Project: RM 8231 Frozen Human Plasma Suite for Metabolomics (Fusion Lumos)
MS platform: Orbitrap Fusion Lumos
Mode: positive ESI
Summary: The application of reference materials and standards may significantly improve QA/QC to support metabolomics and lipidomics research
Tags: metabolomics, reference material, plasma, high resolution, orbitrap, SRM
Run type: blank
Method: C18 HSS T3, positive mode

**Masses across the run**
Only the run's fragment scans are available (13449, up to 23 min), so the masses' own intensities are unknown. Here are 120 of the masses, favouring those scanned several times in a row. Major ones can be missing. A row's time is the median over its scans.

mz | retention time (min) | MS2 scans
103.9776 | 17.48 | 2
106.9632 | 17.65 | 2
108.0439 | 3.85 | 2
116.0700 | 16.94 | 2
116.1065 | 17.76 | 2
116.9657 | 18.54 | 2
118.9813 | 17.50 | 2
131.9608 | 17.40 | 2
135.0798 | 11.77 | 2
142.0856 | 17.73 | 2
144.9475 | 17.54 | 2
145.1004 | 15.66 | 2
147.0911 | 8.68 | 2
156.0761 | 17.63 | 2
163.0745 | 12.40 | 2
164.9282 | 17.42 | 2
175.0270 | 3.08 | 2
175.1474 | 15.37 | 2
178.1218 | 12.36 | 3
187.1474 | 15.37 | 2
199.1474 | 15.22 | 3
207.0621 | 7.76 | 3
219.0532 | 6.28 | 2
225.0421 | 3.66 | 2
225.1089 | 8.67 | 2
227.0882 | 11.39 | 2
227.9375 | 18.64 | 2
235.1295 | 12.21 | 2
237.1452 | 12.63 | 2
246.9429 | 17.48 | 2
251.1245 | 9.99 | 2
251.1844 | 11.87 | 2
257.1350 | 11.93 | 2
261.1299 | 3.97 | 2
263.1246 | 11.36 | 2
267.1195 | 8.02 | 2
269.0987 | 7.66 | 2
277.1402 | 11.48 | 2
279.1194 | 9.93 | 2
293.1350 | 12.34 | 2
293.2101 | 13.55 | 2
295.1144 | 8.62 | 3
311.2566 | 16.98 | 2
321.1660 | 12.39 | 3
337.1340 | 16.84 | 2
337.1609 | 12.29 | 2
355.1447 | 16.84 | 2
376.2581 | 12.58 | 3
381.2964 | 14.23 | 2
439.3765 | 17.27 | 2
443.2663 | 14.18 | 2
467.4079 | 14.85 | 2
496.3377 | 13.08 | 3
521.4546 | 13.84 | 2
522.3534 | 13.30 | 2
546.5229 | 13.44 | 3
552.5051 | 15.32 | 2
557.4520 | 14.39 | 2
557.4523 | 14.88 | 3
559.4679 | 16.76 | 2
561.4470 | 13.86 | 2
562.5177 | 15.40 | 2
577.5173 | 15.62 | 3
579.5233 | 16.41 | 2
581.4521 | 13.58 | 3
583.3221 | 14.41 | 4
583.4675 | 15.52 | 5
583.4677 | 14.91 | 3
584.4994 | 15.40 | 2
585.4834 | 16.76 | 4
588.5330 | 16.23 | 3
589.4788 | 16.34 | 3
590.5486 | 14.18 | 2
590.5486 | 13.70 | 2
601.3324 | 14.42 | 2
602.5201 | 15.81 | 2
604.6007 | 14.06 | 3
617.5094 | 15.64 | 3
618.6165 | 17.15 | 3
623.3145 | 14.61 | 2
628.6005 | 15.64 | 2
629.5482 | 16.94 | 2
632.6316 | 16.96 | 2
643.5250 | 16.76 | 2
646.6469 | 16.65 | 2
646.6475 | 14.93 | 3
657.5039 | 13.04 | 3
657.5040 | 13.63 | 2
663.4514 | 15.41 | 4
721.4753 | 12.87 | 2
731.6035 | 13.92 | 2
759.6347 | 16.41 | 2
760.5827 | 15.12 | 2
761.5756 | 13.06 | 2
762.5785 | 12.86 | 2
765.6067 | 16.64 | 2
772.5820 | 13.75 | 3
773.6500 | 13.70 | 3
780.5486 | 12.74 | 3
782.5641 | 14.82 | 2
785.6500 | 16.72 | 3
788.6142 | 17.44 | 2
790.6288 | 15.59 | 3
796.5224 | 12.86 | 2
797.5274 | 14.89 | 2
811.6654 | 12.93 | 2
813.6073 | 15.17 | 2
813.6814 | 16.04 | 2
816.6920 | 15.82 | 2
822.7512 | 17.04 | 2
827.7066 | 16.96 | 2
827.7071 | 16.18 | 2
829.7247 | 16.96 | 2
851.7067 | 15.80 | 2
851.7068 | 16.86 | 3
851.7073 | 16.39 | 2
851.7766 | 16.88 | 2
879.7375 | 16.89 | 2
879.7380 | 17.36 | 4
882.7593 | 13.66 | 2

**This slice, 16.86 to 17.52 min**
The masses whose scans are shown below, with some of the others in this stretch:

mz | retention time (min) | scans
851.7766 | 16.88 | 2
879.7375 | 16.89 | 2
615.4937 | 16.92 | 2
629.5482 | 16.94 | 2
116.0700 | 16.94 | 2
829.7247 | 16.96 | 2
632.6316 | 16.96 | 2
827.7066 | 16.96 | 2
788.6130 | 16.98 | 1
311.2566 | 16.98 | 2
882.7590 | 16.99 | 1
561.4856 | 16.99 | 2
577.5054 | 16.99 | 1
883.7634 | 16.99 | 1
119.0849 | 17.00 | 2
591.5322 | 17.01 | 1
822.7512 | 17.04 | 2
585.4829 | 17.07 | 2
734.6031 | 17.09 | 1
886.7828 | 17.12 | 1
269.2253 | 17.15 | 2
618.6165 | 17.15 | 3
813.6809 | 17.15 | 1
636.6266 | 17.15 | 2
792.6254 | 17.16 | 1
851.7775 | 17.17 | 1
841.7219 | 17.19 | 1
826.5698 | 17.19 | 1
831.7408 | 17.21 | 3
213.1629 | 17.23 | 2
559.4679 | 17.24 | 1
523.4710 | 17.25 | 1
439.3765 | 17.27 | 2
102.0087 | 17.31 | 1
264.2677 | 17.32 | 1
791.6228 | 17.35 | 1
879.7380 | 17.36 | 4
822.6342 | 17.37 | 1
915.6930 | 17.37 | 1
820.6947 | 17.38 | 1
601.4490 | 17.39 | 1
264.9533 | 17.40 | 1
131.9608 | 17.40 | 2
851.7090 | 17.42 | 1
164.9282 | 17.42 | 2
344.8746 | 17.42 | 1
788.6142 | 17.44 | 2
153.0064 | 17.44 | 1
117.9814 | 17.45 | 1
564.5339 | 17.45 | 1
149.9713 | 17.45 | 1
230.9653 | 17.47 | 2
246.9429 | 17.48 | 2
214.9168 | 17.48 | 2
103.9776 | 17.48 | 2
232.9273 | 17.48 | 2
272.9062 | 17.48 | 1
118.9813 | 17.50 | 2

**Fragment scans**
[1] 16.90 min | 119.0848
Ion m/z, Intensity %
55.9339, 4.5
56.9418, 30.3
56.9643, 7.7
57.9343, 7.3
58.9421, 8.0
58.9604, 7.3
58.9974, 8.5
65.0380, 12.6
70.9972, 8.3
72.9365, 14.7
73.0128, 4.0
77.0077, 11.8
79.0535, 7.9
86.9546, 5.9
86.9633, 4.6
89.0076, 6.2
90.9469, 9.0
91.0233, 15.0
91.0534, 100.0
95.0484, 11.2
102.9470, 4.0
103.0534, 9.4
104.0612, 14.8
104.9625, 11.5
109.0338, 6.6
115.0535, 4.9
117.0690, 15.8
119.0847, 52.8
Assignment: Best ion formula, uncertain: C9H11+. Estimated probability 0.78.
Assigned peaks: 65.0380 = C5H5+ loss of C4H6 | 79.0535 = C6H7+ loss of C3H4 | 91.0534 = C7H7+ loss of C2H4 | 103.0534 = C8H7+ loss of CH4 | 104.0612 = C8H8+• | 119.0847 = precursor

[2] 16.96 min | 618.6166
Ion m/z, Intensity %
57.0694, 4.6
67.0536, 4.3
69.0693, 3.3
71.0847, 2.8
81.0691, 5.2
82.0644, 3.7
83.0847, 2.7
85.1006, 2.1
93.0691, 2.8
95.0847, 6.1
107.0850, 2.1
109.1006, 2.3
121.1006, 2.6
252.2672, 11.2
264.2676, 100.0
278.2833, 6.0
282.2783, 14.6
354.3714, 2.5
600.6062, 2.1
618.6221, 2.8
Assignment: Level 3: Cer 18:1;O2/23:0 | C41H81NO3 | [M+H-H2O]+. Double-bond positions are not determined.
Assigned peaks: 57.0694 = C4H9+ | 67.0536 = C5H7+ | 81.0691 = C6H9+ | 95.0847 = C7H11+ | 252.2672 = C17H34N+ | 264.2676 = C18H34N+

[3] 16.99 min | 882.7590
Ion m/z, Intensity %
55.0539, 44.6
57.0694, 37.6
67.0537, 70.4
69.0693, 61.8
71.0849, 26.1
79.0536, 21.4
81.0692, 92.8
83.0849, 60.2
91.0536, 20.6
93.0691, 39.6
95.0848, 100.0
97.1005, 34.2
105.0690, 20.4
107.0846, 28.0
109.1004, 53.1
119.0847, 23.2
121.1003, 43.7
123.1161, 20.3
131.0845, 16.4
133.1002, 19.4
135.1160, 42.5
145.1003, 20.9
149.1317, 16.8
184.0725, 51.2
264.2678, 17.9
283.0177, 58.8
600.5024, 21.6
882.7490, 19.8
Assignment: Fragments with one fitting formula: 149.1317 C11H17+, 145.1003 C11H13+, 135.1160 C10H15+, 133.1002 C10H13+, 131.0845 C10H11+, 123.1161 C9H15+, 121.1003 C9H13+, 119.0847 C9H11+, 109.1004 C8H13+, 107.0846 C8H11+, 105.0690 C8H9+, 97.1005 C7H13+, 95.0848 C7H11+, 93.0691 C7H9+, 91.0536 C7H7+, 83.0849 C6H11+, 81.0692 C6H9+, 79.0536 C6H7+, 71.0849 C5H11+, 69.0693 C5H9+, 67.0537 C5H7+, 57.0694 C4H9+, 55.0539 C4H7+. Formula: undetermined. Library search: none.

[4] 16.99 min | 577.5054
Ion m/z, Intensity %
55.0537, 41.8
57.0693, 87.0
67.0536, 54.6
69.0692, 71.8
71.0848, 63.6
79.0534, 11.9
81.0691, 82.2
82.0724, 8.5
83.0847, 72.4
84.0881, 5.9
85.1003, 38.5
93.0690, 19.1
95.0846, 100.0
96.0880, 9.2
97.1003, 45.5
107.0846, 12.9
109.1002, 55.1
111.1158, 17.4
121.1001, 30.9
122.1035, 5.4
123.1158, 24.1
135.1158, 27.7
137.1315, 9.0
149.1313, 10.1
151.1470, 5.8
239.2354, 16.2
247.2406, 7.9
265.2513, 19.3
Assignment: Fragments with one fitting formula: 151.1470 C11H19+, 149.1313 C11H17+, 137.1315 C10H17+, 135.1158 C10H15+, 123.1158 C9H15+, 121.1001 C9H13+, 111.1158 C8H15+, 109.1002 C8H13+, 107.0846 C8H11+, 97.1003 C7H13+, 95.0846 C7H11+, 93.0690 C7H9+, 85.1003 C6H13+, 83.0847 C6H11+, 81.0691 C6H9+, 79.0534 C6H7+, 71.0848 C5H11+, 69.0692 C5H9+, 67.0536 C5H7+, 57.0693 C4H9+, 55.0537 C4H7+. Ranked ion formulas (unconfirmed): C39H65N2O+ 0.18. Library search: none.

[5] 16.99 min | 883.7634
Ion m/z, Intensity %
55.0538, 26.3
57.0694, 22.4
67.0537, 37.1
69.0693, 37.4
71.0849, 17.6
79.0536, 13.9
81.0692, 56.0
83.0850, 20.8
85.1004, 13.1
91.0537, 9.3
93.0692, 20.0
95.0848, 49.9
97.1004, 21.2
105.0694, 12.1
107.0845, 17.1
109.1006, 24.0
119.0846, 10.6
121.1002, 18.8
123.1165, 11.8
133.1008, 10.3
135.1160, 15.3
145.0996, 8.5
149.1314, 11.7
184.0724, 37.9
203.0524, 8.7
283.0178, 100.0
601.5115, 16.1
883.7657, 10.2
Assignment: Fragments with one fitting formula: 149.1314 C11H17+, 145.0996 C11H13+, 135.1160 C10H15+, 133.1008 C10H13+, 123.1165 C9H15+, 121.1002 C9H13+, 119.0846 C9H11+, 109.1006 C8H13+, 107.0845 C8H11+, 105.0694 C8H9+, 97.1004 C7H13+, 95.0848 C7H11+, 93.0692 C7H9+, 91.0537 C7H7+, 85.1004 C6H13+, 83.0850 C6H11+, 81.0692 C6H9+, 79.0536 C6H7+, 71.0849 C5H11+, 69.0693 C5H9+, 67.0537 C5H7+, 57.0694 C4H9+, 55.0538 C4H7+. Formula: undetermined. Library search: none.

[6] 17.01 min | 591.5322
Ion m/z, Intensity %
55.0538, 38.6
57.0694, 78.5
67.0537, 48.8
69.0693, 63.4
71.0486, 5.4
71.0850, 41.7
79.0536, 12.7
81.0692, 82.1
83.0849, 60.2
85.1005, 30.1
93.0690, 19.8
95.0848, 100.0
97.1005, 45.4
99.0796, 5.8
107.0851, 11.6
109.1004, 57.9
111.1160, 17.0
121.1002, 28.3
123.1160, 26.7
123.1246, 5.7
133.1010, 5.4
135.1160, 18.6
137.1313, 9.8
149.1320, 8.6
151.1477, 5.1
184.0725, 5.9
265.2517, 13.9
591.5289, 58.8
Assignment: Composition C38H71O4+; not identified further. Estimated probability 1.00. Likely class: Glycerolipids.
Assigned peaks: 55.0538 = C4H7+ | 57.0694 = C4H9+ | 67.0537 = C5H7+ | 69.0693 = C5H9+ | 71.0486 = C4H7O+ | 71.0850 = C5H11+ | 79.0536 = C6H7+ | 81.0692 = C6H9+ | 83.0849 = C6H11+ | 85.1005 = C6H13+ | 93.0690 = C7H9+ | 95.0848 = C7H11+ | 97.1005 = C7H13+ | 99.0796 = C6H11O+ | 107.0851 = C8H11+ | 109.1004 = C8H13+ | 111.1160 = C8H15+ | 121.1002 = C9H13+ | 123.1160 = C9H15+ | 133.1010 = C10H13+ | 135.1160 = C10H15+ | 137.1313 = C10H17+ | 149.1320 = C11H17+ | 151.1477 = C11H19+ | 591.5289 = precursor

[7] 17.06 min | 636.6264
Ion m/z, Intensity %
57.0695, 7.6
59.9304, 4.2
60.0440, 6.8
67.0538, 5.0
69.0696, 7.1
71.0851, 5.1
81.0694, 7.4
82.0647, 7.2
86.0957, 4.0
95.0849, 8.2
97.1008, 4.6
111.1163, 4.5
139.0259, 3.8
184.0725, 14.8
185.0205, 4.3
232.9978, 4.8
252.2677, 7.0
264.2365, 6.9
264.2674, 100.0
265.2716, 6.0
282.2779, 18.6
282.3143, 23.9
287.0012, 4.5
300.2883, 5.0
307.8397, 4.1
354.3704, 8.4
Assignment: The fragments point to ceramide: Cer 18:1;O2/23:0, C41H81NO3, [M+H]+. Double-bond positions are not determined.
Assigned peaks: 57.0695 = C4H9+ | 60.0440 = C2H6NO+ | 67.0538 = C5H7+ | 69.0696 = C5H9+ | 71.0851 = C5H11+ | 81.0694 = C6H9+ | 82.0647 = C5H8N+ | 95.0849 = C7H11+ | 97.1008 = C7H13+ | 111.1163 = C8H15+ | 252.2677 = C17H34N+ | 264.2674 = C18H34N+ | 282.2779 = C18H36NO+ | 282.3143 = C19H40N+ | 300.2883 = C18H38NO2+ | 354.3704 = C23H48NO+

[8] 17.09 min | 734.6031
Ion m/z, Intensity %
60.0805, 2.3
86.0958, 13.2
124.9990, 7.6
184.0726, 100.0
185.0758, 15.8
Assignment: ether phosphatidylcholine; PC O-33:0; C41H84NO7P; [M+H]+.
Assigned peaks: 86.0958 = C5H12N+ | 124.9990 = C2H6O4P+ | 184.0726 = C5H15NO4P+

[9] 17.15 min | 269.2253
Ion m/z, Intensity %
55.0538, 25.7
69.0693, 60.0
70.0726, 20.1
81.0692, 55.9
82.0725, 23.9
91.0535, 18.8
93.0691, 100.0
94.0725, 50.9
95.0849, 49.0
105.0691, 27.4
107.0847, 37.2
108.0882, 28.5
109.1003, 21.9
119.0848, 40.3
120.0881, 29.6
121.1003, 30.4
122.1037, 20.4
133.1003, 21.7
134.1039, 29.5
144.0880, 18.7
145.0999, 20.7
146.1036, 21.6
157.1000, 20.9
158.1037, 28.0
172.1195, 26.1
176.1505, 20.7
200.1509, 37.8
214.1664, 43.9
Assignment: Best ion formula, uncertain: C20H29+. Estimated probability 0.59.
Assigned peaks: 55.0538 = C4H7+ | 69.0693 = C5H9+ | 81.0692 = C6H9+ | 91.0535 = C7H7+ | 93.0691 = C7H9+ | 95.0849 = C7H11+ | 105.0691 = C8H9+ | 107.0847 = C8H11+ | 109.1003 = C8H13+ | 119.0848 = C9H11+ | 121.1003 = C9H13+ | 133.1003 = C10H13+ | 145.0999 = C11H13+ | 157.1000 = C12H13+

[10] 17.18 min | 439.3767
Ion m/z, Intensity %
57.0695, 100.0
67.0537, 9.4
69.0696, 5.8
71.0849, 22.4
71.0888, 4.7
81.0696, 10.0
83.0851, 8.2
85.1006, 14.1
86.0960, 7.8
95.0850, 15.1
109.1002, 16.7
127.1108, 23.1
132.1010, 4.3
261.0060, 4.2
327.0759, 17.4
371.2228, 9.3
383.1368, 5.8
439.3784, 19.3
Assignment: Best ion formula, uncertain: C27H51O4+.
Assigned peaks: 57.0695 = C4H9+ | 67.0537 = C5H7+ | 69.0696 = C5H9+ | 71.0849 = C5H11+ | 81.0696 = C6H9+ | 83.0851 = C6H11+ | 85.1006 = C6H13+ | 95.0850 = C7H11+ | 109.1002 = C8H13+ | 127.1108 = C8H15O+ | 439.3784 = precursor

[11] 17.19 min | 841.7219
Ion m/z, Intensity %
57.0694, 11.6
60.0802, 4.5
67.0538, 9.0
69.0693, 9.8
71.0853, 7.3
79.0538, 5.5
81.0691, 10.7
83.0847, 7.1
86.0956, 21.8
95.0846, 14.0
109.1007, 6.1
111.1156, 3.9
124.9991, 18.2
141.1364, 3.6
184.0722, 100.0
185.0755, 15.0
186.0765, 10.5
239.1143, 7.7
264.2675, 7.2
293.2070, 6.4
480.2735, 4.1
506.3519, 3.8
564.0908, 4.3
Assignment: Fragments with one fitting formula: 109.1007 C8H13+, 95.0846 C7H11+, 86.0956 C5H12N+, 83.0847 C6H11+, 81.0691 C6H9+, 79.0538 C6H7+, 71.0853 C5H11+, 69.0693 C5H9+, 67.0538 C5H7+, 57.0694 C4H9+. Formula: undetermined. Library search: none.

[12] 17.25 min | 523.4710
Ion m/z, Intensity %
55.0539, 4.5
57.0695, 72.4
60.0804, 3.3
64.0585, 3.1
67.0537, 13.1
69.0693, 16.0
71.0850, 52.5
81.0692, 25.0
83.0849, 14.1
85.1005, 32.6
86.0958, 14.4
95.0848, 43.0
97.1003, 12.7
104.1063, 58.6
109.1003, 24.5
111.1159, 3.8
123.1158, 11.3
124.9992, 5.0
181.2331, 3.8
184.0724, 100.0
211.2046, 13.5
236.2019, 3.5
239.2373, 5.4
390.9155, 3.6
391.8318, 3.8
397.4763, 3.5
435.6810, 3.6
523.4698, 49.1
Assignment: Fragments with one fitting formula: 123.1158 C9H15+, 109.1003 C8H13+, 104.1063 C5H14NO+, 97.1003 C7H13+, 95.0848 C7H11+, 86.0958 C5H12N+, 85.1005 C6H13+, 83.0849 C6H11+, 81.0692 C6H9+, 71.0850 C5H11+, 69.0693 C5H9+, 67.0537 C5H7+, 57.0695 C4H9+. Formula: undetermined. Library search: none.

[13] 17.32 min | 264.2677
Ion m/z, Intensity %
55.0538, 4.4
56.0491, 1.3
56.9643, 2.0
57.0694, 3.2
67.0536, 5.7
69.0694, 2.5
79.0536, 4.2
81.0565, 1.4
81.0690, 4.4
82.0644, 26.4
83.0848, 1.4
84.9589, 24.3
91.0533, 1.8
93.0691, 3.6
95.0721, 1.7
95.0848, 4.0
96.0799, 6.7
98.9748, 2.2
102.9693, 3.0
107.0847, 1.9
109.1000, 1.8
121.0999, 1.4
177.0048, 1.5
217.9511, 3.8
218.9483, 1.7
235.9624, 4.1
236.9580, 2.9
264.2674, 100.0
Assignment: Likely formula C18H33N ([M+H]+, ion C18H34N+). Estimated probability 0.70.
Assigned peaks: 55.0538 = C4H7+ | 56.0491 = C3H6N+ | 57.0694 = C4H9+ | 67.0536 = C5H7+ | 69.0694 = C5H9+ | 79.0536 = C6H7+ | 81.0690 = C6H9+ | 82.0644 = C5H8N+ | 83.0848 = C6H11+ | 91.0533 = C7H7+ | 93.0691 = C7H9+ | 95.0848 = C7H11+ | 96.0799 = C6H10N+ | 107.0847 = C8H11+ | 109.1000 = C8H13+ | 121.0999 = C9H13+ | 264.2674 = precursor

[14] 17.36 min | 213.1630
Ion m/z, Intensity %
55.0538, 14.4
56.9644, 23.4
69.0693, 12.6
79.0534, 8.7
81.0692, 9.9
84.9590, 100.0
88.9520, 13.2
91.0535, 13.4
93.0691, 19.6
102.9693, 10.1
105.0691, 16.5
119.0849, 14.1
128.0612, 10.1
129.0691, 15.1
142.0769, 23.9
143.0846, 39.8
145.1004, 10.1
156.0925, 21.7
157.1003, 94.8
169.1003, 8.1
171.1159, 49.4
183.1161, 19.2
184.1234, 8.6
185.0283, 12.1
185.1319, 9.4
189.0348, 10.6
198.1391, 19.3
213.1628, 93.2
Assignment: Composition C16H21+; not identified further. Estimated probability 1.00.
Assigned peaks: 55.0538 = C4H7+ | 69.0693 = C5H9+ | 79.0534 = C6H7+ | 81.0692 = C6H9+ | 91.0535 = C7H7+ | 93.0691 = C7H9+ | 105.0691 = C8H9+ | 119.0849 = C9H11+ loss of C7H10 | 128.0612 = C10H8+• | 129.0691 = C10H9+ loss of C6H12 | 142.0769 = C11H10+• | 143.0846 = C11H11+ loss of C5H10 | 145.1004 = C11H13+ loss of C5H8 | 156.0925 = C12H12+• | 157.1003 = C12H13+ loss of C4H8 | 169.1003 = C13H13+ loss of C3H8 | 171.1159 = C13H15+ loss of C3H6 | 183.1161 = C14H15+ loss of C2H6 | 185.1319 = C14H17+ loss of C2H4 | 198.1391 = C15H18+• | 213.1628 = precursor

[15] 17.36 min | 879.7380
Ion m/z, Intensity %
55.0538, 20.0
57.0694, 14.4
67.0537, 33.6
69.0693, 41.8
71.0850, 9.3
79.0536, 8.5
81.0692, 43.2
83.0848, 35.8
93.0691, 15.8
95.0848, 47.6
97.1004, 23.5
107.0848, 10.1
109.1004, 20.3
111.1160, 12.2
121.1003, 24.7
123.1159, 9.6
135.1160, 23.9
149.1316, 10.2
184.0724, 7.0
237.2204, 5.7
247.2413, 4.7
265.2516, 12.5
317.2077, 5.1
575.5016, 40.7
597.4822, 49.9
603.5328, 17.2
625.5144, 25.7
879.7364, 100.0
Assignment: Likely formula C55H100O6 ([M+Na]+, ion C55H100NaO6+). Estimated probability 0.95. Likely class: Glycerolipids.
Assigned peaks: 55.0538 = C4H7+ | 57.0694 = C4H9+ | 67.0537 = C5H7+ | 69.0693 = C5H9+ | 71.0850 = C5H11+ | 79.0536 = C6H7+ | 81.0692 = C6H9+ | 83.0848 = C6H11+ | 93.0691 = C7H9+ | 95.0848 = C7H11+ | 97.1004 = C7H13+ | 107.0848 = C8H11+ | 109.1004 = C8H13+ | 111.1160 = C8H15+ | 121.1003 = C9H13+ | 123.1159 = C9H15+ | 135.1160 = C10H15+ | 149.1316 = C11H17+ | 237.2204 = C16H29O+ | 265.2516 = C18H33O+ | 317.2077 = C20H29O3+ | 625.5144 = C41H69O4+ | 879.7364 = precursor

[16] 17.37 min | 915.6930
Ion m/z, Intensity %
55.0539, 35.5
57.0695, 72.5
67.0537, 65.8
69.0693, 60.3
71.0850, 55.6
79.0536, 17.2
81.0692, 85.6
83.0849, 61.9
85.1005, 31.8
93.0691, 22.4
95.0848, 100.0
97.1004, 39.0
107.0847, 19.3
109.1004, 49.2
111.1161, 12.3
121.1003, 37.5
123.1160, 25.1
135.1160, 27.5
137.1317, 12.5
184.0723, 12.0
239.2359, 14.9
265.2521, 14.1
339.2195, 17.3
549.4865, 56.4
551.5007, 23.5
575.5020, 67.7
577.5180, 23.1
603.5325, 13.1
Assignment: Fragments with one fitting formula: 137.1317 C10H17+, 135.1160 C10H15+, 123.1160 C9H15+, 121.1003 C9H13+, 111.1161 C8H15+, 109.1004 C8H13+, 107.0847 C8H11+, 97.1004 C7H13+, 95.0848 C7H11+, 93.0691 C7H9+, 85.1005 C6H13+, 83.0849 C6H11+, 81.0692 C6H9+, 79.0536 C6H7+, 71.0850 C5H11+, 69.0693 C5H9+, 67.0537 C5H7+, 57.0695 C4H9+, 55.0539 C4H7+. Formula: undetermined. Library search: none.

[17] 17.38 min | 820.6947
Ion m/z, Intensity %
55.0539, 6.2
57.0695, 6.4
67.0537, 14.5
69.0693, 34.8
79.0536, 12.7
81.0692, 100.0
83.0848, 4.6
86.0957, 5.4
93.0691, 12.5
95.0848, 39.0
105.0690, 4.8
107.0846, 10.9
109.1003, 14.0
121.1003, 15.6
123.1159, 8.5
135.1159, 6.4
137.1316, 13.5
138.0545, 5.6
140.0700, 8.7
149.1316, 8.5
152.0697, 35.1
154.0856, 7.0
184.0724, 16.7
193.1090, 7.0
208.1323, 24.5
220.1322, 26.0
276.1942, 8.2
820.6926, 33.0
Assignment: Fragments with one fitting formula: 154.0856 C8H12NO2+, 152.0697 C8H10NO2+, 149.1316 C11H17+, 140.0700 C7H10NO2+, 138.0545 C7H8NO2+, 137.1316 C10H17+, 135.1159 C10H15+, 123.1159 C9H15+, 121.1003 C9H13+, 109.1003 C8H13+, 107.0846 C8H11+, 95.0848 C7H11+, 93.0691 C7H9+, 86.0957 C5H12N+, 81.0692 C6H9+, 79.0536 C6H7+, 69.0693 C5H9+, 67.0537 C5H7+, 57.0695 C4H9+, 55.0539 C4H7+. Formula: undetermined. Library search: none.

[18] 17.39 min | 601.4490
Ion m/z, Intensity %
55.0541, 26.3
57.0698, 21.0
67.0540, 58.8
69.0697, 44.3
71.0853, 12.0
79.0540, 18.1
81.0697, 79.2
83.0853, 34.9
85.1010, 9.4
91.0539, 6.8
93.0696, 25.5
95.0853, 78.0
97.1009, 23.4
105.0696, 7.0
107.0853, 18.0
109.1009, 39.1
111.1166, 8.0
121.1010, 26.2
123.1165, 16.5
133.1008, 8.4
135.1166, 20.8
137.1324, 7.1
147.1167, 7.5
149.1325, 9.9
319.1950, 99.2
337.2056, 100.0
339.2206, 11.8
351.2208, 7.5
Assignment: Fragments with one fitting formula: 133.1008 C10H13+, 111.1166 C8H15+, 109.1009 C8H13+, 107.0853 C8H11+, 105.0696 C8H9+, 97.1009 C7H13+, 95.0853 C7H11+, 93.0696 C7H9+, 91.0539 C7H7+, 85.1010 C6H13+, 83.0853 C6H11+, 81.0697 C6H9+, 79.0540 C6H7+, 71.0853 C5H11+, 69.0697 C5H9+, 67.0540 C5H7+, 57.0698 C4H9+, 55.0541 C4H7+. Formula: undetermined. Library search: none.

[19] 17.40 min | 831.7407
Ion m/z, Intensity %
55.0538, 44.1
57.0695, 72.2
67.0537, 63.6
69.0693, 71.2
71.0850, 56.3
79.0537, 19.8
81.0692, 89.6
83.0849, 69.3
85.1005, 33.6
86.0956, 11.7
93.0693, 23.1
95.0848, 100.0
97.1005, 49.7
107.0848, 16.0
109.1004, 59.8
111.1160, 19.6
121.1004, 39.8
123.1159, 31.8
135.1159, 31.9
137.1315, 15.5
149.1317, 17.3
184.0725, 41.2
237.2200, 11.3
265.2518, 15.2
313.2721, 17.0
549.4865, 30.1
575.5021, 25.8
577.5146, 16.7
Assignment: Fragments with one fitting formula: 149.1317 C11H17+, 137.1315 C10H17+, 135.1159 C10H15+, 123.1159 C9H15+, 121.1004 C9H13+, 111.1160 C8H15+, 109.1004 C8H13+, 107.0848 C8H11+, 97.1005 C7H13+, 95.0848 C7H11+, 93.0693 C7H9+, 86.0956 C5H12N+, 85.1005 C6H13+, 83.0849 C6H11+, 81.0692 C6H9+, 79.0537 C6H7+, 71.0850 C5H11+, 69.0693 C5H9+, 67.0537 C5H7+, 57.0695 C4H9+, 55.0538 C4H7+. Formula: undetermined. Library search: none.

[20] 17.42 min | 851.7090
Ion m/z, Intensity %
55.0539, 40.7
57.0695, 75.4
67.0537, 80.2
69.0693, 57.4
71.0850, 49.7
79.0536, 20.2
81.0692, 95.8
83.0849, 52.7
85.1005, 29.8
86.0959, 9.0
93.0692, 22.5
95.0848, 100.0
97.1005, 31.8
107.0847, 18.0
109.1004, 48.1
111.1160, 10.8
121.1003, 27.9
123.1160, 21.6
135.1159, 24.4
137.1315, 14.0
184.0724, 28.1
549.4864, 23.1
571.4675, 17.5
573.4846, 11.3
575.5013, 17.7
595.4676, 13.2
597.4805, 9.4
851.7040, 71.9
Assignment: Likely formula C53H96O6 ([M+Na]+, ion C53H96NaO6+). Estimated probability 0.93. Likely class: Glycerolipids.
Assigned peaks: 55.0539 = C4H7+ | 57.0695 = C4H9+ | 67.0537 = C5H7+ | 69.0693 = C5H9+ | 71.0850 = C5H11+ | 79.0536 = C6H7+ | 81.0692 = C6H9+ | 83.0849 = C6H11+ | 85.1005 = C6H13+ | 93.0692 = C7H9+ | 95.0848 = C7H11+ | 97.1005 = C7H13+ | 107.0847 = C8H11+ | 109.1004 = C8H13+ | 111.1160 = C8H15+ | 121.1003 = C9H13+ | 123.1160 = C9H15+ | 135.1159 = C10H15+ | 137.1315 = C10H17+ | 573.4846 = C37H65O4+ | 597.4805 = C37H66NaO4+ | 851.7040 = precursor

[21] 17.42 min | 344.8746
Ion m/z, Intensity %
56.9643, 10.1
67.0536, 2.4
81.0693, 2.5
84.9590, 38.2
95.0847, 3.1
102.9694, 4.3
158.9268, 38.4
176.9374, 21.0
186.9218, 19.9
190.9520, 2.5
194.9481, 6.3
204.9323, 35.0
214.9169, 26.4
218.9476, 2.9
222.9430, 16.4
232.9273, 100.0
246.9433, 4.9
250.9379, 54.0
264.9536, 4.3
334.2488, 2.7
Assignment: Reads as inorganic or metal-containing ion. Estimated probability 0.80.

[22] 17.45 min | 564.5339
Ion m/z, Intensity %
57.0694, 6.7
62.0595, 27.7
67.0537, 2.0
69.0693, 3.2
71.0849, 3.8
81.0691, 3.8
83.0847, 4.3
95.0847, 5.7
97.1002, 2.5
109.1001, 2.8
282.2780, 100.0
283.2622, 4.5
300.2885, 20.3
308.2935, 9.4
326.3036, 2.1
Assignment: Likely formula C36H69NO3 ([M+H]+, ion C36H70NO3+). Estimated probability 0.85. Likely class: Fatty Acyls.
Assigned peaks: 57.0694 = C4H9+ | 62.0595 = C2H8NO+ | 83.0847 = C6H11+ | 95.0847 = C7H11+ | 282.2780 = C18H36NO+ | 300.2885 = C18H38NO2+ | 308.2935 = C20H38NO+
Possible structures for C36H69NO3 [M+H]+ (probability): N-hexadecanoyl-N-(2-hydroxyethyl)octadec-9-enamide, CCCCCCCCC=CCCCCCCCC(=O)N(CCO)C(=O)CCCCCCCCCCCCCCC (0.19) | CCCCCCCCC=CCCCCCCCC(=O)NCCOC(=O)CCCCCCCCCCCCCCC (in silico) (0.10) | CCCCCCCCC=CCCCCCCCC(=O)OCCNC(=O)CCCCCCCCCCCCCCC (in silico) (0.07) | none of these (0.64)

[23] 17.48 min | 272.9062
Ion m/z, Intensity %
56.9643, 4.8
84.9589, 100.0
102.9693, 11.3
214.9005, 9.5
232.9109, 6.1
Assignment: Reads as inorganic or metal-containing ion. Estimated probability 0.80.

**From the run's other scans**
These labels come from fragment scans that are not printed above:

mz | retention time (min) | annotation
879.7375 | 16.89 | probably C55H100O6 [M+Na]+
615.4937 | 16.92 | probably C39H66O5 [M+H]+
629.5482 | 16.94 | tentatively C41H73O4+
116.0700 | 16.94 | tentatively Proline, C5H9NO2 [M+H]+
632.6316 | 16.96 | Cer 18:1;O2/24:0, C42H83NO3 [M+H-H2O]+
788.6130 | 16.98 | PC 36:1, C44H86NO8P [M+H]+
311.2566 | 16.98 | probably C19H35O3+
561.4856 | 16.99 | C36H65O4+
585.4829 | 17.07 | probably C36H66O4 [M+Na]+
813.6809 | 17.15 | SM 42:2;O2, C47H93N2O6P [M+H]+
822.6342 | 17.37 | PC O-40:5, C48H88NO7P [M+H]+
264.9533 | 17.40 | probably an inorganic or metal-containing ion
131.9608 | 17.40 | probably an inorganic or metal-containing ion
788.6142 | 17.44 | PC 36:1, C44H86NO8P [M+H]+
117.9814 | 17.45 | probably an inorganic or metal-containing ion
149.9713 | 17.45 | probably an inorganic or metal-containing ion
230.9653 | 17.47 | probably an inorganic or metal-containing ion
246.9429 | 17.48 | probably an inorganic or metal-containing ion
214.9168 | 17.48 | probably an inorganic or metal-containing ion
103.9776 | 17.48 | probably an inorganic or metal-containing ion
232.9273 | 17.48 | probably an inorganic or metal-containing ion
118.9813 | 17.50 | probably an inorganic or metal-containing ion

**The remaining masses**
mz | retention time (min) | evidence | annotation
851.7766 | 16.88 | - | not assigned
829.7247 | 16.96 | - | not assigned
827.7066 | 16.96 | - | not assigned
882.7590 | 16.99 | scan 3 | not assigned
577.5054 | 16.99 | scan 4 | not assigned
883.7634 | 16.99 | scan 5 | not assigned
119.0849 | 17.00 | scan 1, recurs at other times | tentatively C9H11+ (perhaps background, or a peak's tail)
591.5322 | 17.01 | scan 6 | C38H71O4+
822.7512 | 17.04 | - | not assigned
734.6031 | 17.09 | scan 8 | PC O-33:0, C41H84NO7P [M+H]+
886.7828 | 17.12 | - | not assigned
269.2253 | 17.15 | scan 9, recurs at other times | tentatively C20H29+ (perhaps background, or a peak's tail)
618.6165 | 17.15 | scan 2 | Cer 18:1;O2/23:0, C41H81NO3 [M+H-H2O]+
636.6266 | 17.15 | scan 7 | Cer 18:1;O2/23:0, C41H81NO3 [M+H]+
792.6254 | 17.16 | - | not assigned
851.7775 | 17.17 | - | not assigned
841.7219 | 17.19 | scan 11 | not assigned
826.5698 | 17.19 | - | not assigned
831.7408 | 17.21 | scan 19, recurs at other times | not assigned (perhaps background, or a peak's tail)
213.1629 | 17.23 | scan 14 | C16H21+
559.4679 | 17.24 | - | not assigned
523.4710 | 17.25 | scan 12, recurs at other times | not assigned (perhaps background, or a peak's tail)
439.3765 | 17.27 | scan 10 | tentatively C27H51O4+
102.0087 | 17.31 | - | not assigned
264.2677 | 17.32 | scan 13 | probably C18H33N [M+H]+
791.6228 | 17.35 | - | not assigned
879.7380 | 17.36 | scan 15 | probably C55H100O6 [M+Na]+
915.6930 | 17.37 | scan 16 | not assigned
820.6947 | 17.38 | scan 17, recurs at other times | not assigned (perhaps background, or a peak's tail)
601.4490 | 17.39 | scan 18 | not assigned
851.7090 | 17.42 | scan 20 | probably C53H96O6 [M+Na]+
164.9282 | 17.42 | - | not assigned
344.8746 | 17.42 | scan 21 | probably an inorganic or metal-containing ion
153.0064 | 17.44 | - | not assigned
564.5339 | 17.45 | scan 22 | probably C36H69NO3 [M+H]+
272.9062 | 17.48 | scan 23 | probably an inorganic or metal-containing ion